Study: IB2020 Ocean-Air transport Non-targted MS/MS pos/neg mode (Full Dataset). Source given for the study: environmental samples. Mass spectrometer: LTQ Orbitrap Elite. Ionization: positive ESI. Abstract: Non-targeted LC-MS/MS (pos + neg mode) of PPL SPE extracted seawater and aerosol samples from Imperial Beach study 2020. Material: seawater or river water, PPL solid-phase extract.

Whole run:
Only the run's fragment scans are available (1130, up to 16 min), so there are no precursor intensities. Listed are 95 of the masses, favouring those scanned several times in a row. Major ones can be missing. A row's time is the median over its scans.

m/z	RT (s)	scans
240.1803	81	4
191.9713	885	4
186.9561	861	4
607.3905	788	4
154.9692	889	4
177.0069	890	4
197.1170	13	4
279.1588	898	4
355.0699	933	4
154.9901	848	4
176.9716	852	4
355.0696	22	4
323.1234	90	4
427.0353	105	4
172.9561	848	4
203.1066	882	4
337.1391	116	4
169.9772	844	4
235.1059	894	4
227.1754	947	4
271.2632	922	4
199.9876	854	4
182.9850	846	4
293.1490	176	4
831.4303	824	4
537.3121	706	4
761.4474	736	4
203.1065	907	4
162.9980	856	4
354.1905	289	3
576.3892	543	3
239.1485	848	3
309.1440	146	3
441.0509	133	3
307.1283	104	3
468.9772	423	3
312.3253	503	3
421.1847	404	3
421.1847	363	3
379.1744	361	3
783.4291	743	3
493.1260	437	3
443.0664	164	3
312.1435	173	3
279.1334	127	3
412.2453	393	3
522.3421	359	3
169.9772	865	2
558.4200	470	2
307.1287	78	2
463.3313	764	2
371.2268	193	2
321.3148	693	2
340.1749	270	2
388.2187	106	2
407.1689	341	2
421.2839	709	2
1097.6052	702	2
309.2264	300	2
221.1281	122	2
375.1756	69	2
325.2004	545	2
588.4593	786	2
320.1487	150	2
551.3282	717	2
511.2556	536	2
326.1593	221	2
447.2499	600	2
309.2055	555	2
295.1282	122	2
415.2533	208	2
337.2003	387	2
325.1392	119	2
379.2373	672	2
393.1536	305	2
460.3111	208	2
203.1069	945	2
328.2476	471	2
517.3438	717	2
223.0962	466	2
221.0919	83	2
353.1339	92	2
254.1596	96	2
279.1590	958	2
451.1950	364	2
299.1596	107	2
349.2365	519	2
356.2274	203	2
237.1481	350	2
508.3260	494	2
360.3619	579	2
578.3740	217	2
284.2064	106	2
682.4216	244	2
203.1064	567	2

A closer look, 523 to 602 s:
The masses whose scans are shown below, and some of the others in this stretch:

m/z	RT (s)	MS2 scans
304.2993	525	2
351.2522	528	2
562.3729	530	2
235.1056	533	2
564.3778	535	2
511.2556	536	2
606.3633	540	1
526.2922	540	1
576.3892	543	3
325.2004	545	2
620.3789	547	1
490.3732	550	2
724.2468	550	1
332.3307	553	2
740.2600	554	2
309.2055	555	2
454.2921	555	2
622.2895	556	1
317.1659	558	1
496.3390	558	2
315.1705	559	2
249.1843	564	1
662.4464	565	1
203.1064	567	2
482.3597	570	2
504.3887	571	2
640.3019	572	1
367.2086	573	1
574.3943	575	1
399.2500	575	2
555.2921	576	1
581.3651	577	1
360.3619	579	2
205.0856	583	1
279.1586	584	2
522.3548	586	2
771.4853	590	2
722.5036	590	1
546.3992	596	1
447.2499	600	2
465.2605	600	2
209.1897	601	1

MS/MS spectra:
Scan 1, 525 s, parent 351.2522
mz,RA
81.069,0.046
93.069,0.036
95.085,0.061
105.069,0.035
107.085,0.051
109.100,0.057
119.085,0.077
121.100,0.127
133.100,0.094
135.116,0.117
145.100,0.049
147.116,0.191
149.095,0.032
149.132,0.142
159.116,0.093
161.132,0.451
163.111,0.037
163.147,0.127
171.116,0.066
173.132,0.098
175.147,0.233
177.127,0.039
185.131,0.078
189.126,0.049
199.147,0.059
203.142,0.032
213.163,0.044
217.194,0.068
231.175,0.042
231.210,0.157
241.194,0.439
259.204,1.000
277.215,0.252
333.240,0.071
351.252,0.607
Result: Probably MG 18:4, C21H34O4, as [M+H]+. (p = 0.73).
Annotated peaks: 81.069 C6H9+; 95.085 C7H11+; 107.085 C8H11+; 109.100 C8H13+; 119.085 C9H11+; 121.100 C9H13+; 133.100 C10H13+; 135.116 C10H15+; 145.100 C11H13+; 147.116 C11H15+; 149.132 C11H17+; 159.116 C12H15+ (loss of C9H20O4); 161.132 C12H17+ (loss of C9H18O4); 163.147 C12H19+ (loss of C9H16O4); 171.116 C13H15+; 173.132 C13H17+ (loss of C8H18O4); 175.147 C13H19+ (loss of C8H16O4); 185.131 C14H17+; 189.126 C13H17O+ (loss of C8H18O3); 217.194 C16H25+ (loss of C5H10O4); 231.210 C17H27+ (loss of C4H8O4); 241.194 C18H25+; 259.204 C18H27O+ (loss of C3H8O3); 277.215 C18H29O2+ (loss of C3H6O2); 333.240 C21H33O3+ (loss of H2O); 351.252 C21H35O4+ (precursor)

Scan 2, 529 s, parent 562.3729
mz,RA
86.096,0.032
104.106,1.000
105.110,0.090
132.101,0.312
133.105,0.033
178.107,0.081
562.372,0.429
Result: [M+H]+ of C32H51NO7; probably LDGCC 22:6, CCC=CCC=CCC=CCC=CCC=CCC=CCCC(=O)OCC(O)COC(OCC[N+](C)(C)C)C(=O)[O-] or a near isomer. (p = 0.80).
Annotated peaks: 104.106 C5H14NO+; 132.101 C6H14NO2+; 178.107 C7H16NO4+; 562.372 C32H52NO7+ (precursor)

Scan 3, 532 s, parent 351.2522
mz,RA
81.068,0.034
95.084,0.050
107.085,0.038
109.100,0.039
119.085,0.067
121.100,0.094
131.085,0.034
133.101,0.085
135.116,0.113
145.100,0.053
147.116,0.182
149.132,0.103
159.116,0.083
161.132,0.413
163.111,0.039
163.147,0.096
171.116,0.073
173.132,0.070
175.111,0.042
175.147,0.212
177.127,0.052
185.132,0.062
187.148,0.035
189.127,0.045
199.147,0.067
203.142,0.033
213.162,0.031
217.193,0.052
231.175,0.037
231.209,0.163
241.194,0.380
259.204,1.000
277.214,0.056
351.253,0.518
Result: Probably MG 18:4, C21H34O4, as [M+H]+. (p = 0.73).
Annotated peaks: 119.085 C9H11+; 121.100 C9H13+; 133.101 C10H13+; 135.116 C10H15+; 145.100 C11H13+; 147.116 C11H15+; 149.132 C11H17+; 159.116 C12H15+ (loss of C9H20O4); 161.132 C12H17+ (loss of C9H18O4); 163.147 C12H19+ (loss of C9H16O4); 171.116 C13H15+; 173.132 C13H17+ (loss of C8H18O4); 175.111 C12H15O+ (loss of C9H20O3); 175.147 C13H19+ (loss of C8H16O4); 177.127 C12H17O+ (loss of C9H18O3); 185.132 C14H17+; 189.127 C13H17O+ (loss of C8H18O3); 217.193 C16H25+ (loss of C5H10O4); 231.209 C17H27+ (loss of C4H8O4); 241.194 C18H25+; 259.204 C18H27O+ (loss of C3H8O3); 277.214 C18H29O2+ (loss of C3H6O2); 351.253 C21H35O4+ (precursor)

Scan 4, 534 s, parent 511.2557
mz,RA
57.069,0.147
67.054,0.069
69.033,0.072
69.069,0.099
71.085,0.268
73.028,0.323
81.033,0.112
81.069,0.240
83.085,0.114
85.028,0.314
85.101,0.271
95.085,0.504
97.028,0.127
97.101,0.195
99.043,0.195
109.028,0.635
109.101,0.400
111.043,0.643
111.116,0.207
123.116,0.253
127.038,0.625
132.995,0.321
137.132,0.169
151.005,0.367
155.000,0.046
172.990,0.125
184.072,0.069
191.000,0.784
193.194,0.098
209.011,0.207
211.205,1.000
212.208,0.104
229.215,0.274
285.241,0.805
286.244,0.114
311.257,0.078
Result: A weak lead: SQMG 14:0, C23H44O11S, [M+H-H2O]+. (p = 0.51).
Annotated peaks: 57.069 C4H9+; 67.054 C5H7+; 69.033 C4H5O+; 69.069 C5H9+; 71.085 C5H11+; 73.028 C3H5O2+; 81.033 C5H5O+; 81.069 C6H9+; 83.085 C6H11+; 85.028 C4H5O2+; 85.101 C6H13+; 95.085 C7H11+; 97.028 C5H5O2+; 97.101 C7H13+; 99.043 C5H7O2+; 109.028 C6H5O2+; 109.101 C8H13+; 111.043 C6H7O2+; 111.116 C8H15+; 123.116 C9H15+; 127.038 C6H7O3+; 132.995 C4H5O3S+; 137.132 C10H17+; 151.005 C4H7O4S+; 155.000 C3H7O5S+; 172.990 C6H5O4S+; 191.000 C6H7O5S+; 193.194 C14H25+; 209.011 C6H9O6S+; 211.205 C14H27O+; 229.215 C14H29O2+; 285.241 C17H33O3+; 311.257 C19H35O3+ (loss of C4H8O7S)

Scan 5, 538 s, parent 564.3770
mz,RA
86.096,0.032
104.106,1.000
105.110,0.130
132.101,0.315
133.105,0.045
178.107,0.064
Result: Low-mass fragments fit 132.101 C6H14NO2+, 104.106 C5H14NO+. Commonly read as 104.106 (choline), though other structures fit. No formula scored well. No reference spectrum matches.

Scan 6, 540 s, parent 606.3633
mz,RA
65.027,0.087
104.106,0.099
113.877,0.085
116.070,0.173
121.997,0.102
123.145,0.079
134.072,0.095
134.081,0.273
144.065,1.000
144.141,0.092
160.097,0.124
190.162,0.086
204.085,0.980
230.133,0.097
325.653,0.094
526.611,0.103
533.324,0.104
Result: Low-mass fragments fit 160.097 C7H14NO3+, 144.065 C6H10NO3+, 134.081 C5H12NO3+, 116.070 C5H10NO2+, 104.106 C5H14NO+. No formula scored well. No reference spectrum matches.

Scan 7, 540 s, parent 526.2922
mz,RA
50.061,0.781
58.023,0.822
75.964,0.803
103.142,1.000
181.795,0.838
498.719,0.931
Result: Tentative composition C30H36N7O2+.

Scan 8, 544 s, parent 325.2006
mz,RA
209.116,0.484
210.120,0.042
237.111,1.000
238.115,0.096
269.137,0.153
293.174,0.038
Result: Likely formula C18H28O5 ([M+H]+, ion C18H29O5+). (p = 0.82).
Annotated peaks: 209.116 C12H17O3+ (loss of C6H12O2); 237.111 C13H17O4+ (loss of C5H12O); 269.137 C14H21O5+ (loss of C4H8)

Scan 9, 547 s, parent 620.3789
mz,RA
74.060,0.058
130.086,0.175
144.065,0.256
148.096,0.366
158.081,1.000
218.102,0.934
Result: Tentative formulas, best first: C34H54NO9+, score 0.80. Assuming C34H54NO9+: fragments: 218.102 C9H16NO5+, 158.081 C7H12NO3+. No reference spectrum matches.

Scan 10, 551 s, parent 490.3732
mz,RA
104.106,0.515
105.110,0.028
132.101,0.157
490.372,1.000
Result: [M+H]+ of C26H51NO7; probably LDGCC 16:0, CCCCCCCCCCCCCCCC(=O)OCC(O)COC(OCC[N+](C)(C)C)C(=O)[O-] or a near isomer. (p = 0.84).
Annotated peaks: 104.106 C5H14NO+; 132.101 C6H14NO2+; 490.372 C26H52NO7+ (precursor)

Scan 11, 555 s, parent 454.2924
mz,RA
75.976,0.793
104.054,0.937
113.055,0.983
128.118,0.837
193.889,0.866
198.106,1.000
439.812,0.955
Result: The ion is C21H45NO7P+. This scan alone may not settle the call.

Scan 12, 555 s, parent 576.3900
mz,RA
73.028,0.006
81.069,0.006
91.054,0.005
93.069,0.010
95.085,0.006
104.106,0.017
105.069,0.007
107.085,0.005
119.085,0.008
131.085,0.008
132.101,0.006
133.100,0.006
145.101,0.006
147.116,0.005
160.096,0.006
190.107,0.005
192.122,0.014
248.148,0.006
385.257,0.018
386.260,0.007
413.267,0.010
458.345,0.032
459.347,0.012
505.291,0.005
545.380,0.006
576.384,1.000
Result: Low-mass fragments fit 160.096 C7H14NO3+, 147.116 C11H15+, 145.101 C11H13+, 133.100 C10H13+, 132.101 C6H14NO2+, 131.085 C10H11+, 119.085 C9H11+, 107.085 C8H11+, 105.069 C8H9+, 104.106 C5H14NO+, 95.085 C7H11+, 93.069 C7H9+, 91.054 C7H7+, 81.069 C6H9+, 73.028 C3H5O2+. Commonly read as 104.106 (choline), 91.054 (benzyl or tropylium), though other structures fit. Tentative formulas, best first: C33H54NO7+, score 0.34. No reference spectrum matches.

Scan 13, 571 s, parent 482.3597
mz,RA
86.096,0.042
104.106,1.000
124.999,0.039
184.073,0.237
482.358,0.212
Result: Probably LPC O-16:0, C24H52NO6P, as [M+H]+. (p = 0.84).
Annotated peaks: 86.096 C5H12N+; 104.106 C5H14NO+; 184.073 C5H15NO4P+; 482.358 C24H53NO6P+ (precursor)

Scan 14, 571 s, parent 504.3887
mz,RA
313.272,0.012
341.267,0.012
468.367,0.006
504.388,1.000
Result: Tentative composition C27H54NO7+. (p = 0.90).
Annotated peaks: 313.272 C19H37O3+ (loss of C8H17NO4); 341.267 C20H37O4+ (loss of C7H17NO3); 468.367 C27H50NO5+ (loss of 2 H2O); 504.388 C27H54NO7+ (precursor)

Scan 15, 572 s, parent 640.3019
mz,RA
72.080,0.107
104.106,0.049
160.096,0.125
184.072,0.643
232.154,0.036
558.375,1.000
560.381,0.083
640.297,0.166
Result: Low-mass fragments fit 160.096 C7H14NO3+, 72.080 C4H10N+. No formula scored well. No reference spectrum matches.

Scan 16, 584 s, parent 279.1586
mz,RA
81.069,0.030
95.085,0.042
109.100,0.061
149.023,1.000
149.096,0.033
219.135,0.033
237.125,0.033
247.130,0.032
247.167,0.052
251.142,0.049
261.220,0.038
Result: Likely formula C16H22O4 ([M+H]+, ion C16H23O4+). (p = 1.00).
Annotated peaks: 95.085 C7H11+ (loss of C9H12O4); 109.100 C8H13+ (loss of C8H10O4); 149.023 C8H5O3+ (loss of C8H18O)
Structure candidates for C16H22O4 [M+H]+, most likely first: Dibutyl phthalate, CCCCOC(=O)c1ccccc1C(=O)OCCCC 16%; Diisobutyl phthalate, CC(C)COC(=O)c1ccccc1C(=O)OCC(C)C 9%; Octyl hydrogen phthalate, CCCCCCCCOC(=O)c1ccccc1C(=O)O 7%; MEHP, CCCCC(CC)COC(=O)c1ccccc1C(=O)O 6%; Di-tert-butyl phthalate, CC(C)(C)OC(=O)c1ccccc1C(=O)OC(C)(C)C 4%; something else 58%

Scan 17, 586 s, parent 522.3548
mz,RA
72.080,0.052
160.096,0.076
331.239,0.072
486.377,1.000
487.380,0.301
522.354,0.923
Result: Tentative composition C27H53ClNO6+. This scan alone may not settle the call. (p = 0.83).
Annotated peaks: 72.080 C4H10N+; 160.096 C7H14NO3+; 331.239 C19H36ClO2+ (loss of C8H17NO4); 486.377 C27H52NO6+ (loss of HCl); 522.354 C27H53ClNO6+ (precursor)

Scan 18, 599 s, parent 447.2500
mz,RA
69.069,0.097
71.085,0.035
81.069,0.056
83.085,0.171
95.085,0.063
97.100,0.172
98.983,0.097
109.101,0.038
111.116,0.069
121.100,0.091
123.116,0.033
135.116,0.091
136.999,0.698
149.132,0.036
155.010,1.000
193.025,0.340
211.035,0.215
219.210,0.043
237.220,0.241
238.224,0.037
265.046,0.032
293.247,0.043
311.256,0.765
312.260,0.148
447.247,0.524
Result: Tentative composition C22H40O7P+. (p = 0.78).
Annotated peaks: 69.069 C5H9+; 81.069 C6H9+; 83.085 C6H11+; 95.085 C7H11+; 97.100 C7H13+; 98.983 H4O4P+; 111.116 C8H15+; 121.100 C9H13+; 135.116 C10H15+; 136.999 C3H6O4P+; 155.010 C3H8O5P+; 193.025 C6H10O5P+; 211.035 C6H12O6P+; 219.210 C16H27+; 237.220 C16H29O+; 293.247 C19H33O2+ (loss of C3H7O5P); 311.256 C19H35O3+ (loss of C3H5O4P); 447.247 C22H40O7P+ (precursor)

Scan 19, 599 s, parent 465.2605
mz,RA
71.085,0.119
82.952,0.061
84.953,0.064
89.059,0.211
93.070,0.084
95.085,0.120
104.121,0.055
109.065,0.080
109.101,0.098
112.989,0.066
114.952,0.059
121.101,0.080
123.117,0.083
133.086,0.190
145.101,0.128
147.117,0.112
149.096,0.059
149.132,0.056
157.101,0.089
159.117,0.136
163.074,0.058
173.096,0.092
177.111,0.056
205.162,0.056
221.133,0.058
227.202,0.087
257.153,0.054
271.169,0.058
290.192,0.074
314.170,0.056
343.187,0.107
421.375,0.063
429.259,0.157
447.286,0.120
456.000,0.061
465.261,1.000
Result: Tentative composition C22H42O8P+. This ion alone may not settle the call. (p = 0.73).
Annotated peaks: 71.085 C5H11+; 89.059 C4H9O2+; 93.070 C7H9+; 95.085 C7H11+; 109.065 C7H9O+; 109.101 C8H13+; 121.101 C9H13+; 123.117 C9H15+; 133.086 C6H13O3+; 145.101 C11H13+; 147.117 C11H15+; 149.096 C10H13O+; 149.132 C11H17+; 157.101 C12H13+; 163.074 C10H11O2+; 177.111 C8H17O4+; 343.187 C14H32O7P+ (loss of C8H10O); 465.261 C22H42O8P+ (precursor)

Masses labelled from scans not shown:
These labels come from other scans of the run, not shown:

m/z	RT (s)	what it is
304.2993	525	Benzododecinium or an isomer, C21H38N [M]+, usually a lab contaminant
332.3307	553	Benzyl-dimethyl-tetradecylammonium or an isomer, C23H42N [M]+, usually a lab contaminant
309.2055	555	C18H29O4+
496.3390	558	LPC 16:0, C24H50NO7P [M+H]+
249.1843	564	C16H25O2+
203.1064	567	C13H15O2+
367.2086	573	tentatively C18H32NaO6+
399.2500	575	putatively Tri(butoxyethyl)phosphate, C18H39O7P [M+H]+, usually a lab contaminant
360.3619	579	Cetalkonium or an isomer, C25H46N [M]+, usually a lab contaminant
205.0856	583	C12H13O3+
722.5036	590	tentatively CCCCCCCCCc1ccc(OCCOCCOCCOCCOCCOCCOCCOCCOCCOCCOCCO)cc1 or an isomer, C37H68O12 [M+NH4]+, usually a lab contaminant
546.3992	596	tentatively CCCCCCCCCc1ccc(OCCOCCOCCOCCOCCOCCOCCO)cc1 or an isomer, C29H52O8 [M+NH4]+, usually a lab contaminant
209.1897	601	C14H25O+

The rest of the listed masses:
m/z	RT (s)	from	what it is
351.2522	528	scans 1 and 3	likely MG 18:4, C21H34O4 [M+H]+
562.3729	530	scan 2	likely LDGCC 22:6 or an isomer, C32H51NO7 [M+H]+
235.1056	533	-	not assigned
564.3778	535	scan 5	not assigned
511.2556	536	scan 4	tentatively SQMG 14:0, C23H44O11S [M+H-H2O]+
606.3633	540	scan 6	not assigned
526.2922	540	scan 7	tentatively C30H36N7O2+
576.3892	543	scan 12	not assigned
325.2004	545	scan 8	probably C18H28O5 [M+H]+
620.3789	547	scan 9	not assigned
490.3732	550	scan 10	likely LDGCC 16:0 or an isomer, C26H51NO7 [M+H]+
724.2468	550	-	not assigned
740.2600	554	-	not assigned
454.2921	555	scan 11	probably C21H45NO7P+
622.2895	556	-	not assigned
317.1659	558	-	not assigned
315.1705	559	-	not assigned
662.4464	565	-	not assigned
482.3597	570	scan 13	likely LPC O-16:0, C24H52NO6P [M+H]+
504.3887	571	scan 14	tentatively C27H54NO7+
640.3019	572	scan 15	not assigned
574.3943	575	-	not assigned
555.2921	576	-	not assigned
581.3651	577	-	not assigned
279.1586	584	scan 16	probably C16H22O4 [M+H]+
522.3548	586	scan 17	tentatively C27H53ClNO6+
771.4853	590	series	likely an ethoxylated polymer, one of a series with steps of C2H4O
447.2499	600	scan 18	tentatively C22H40O7P+
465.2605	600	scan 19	tentatively C22H42O8P+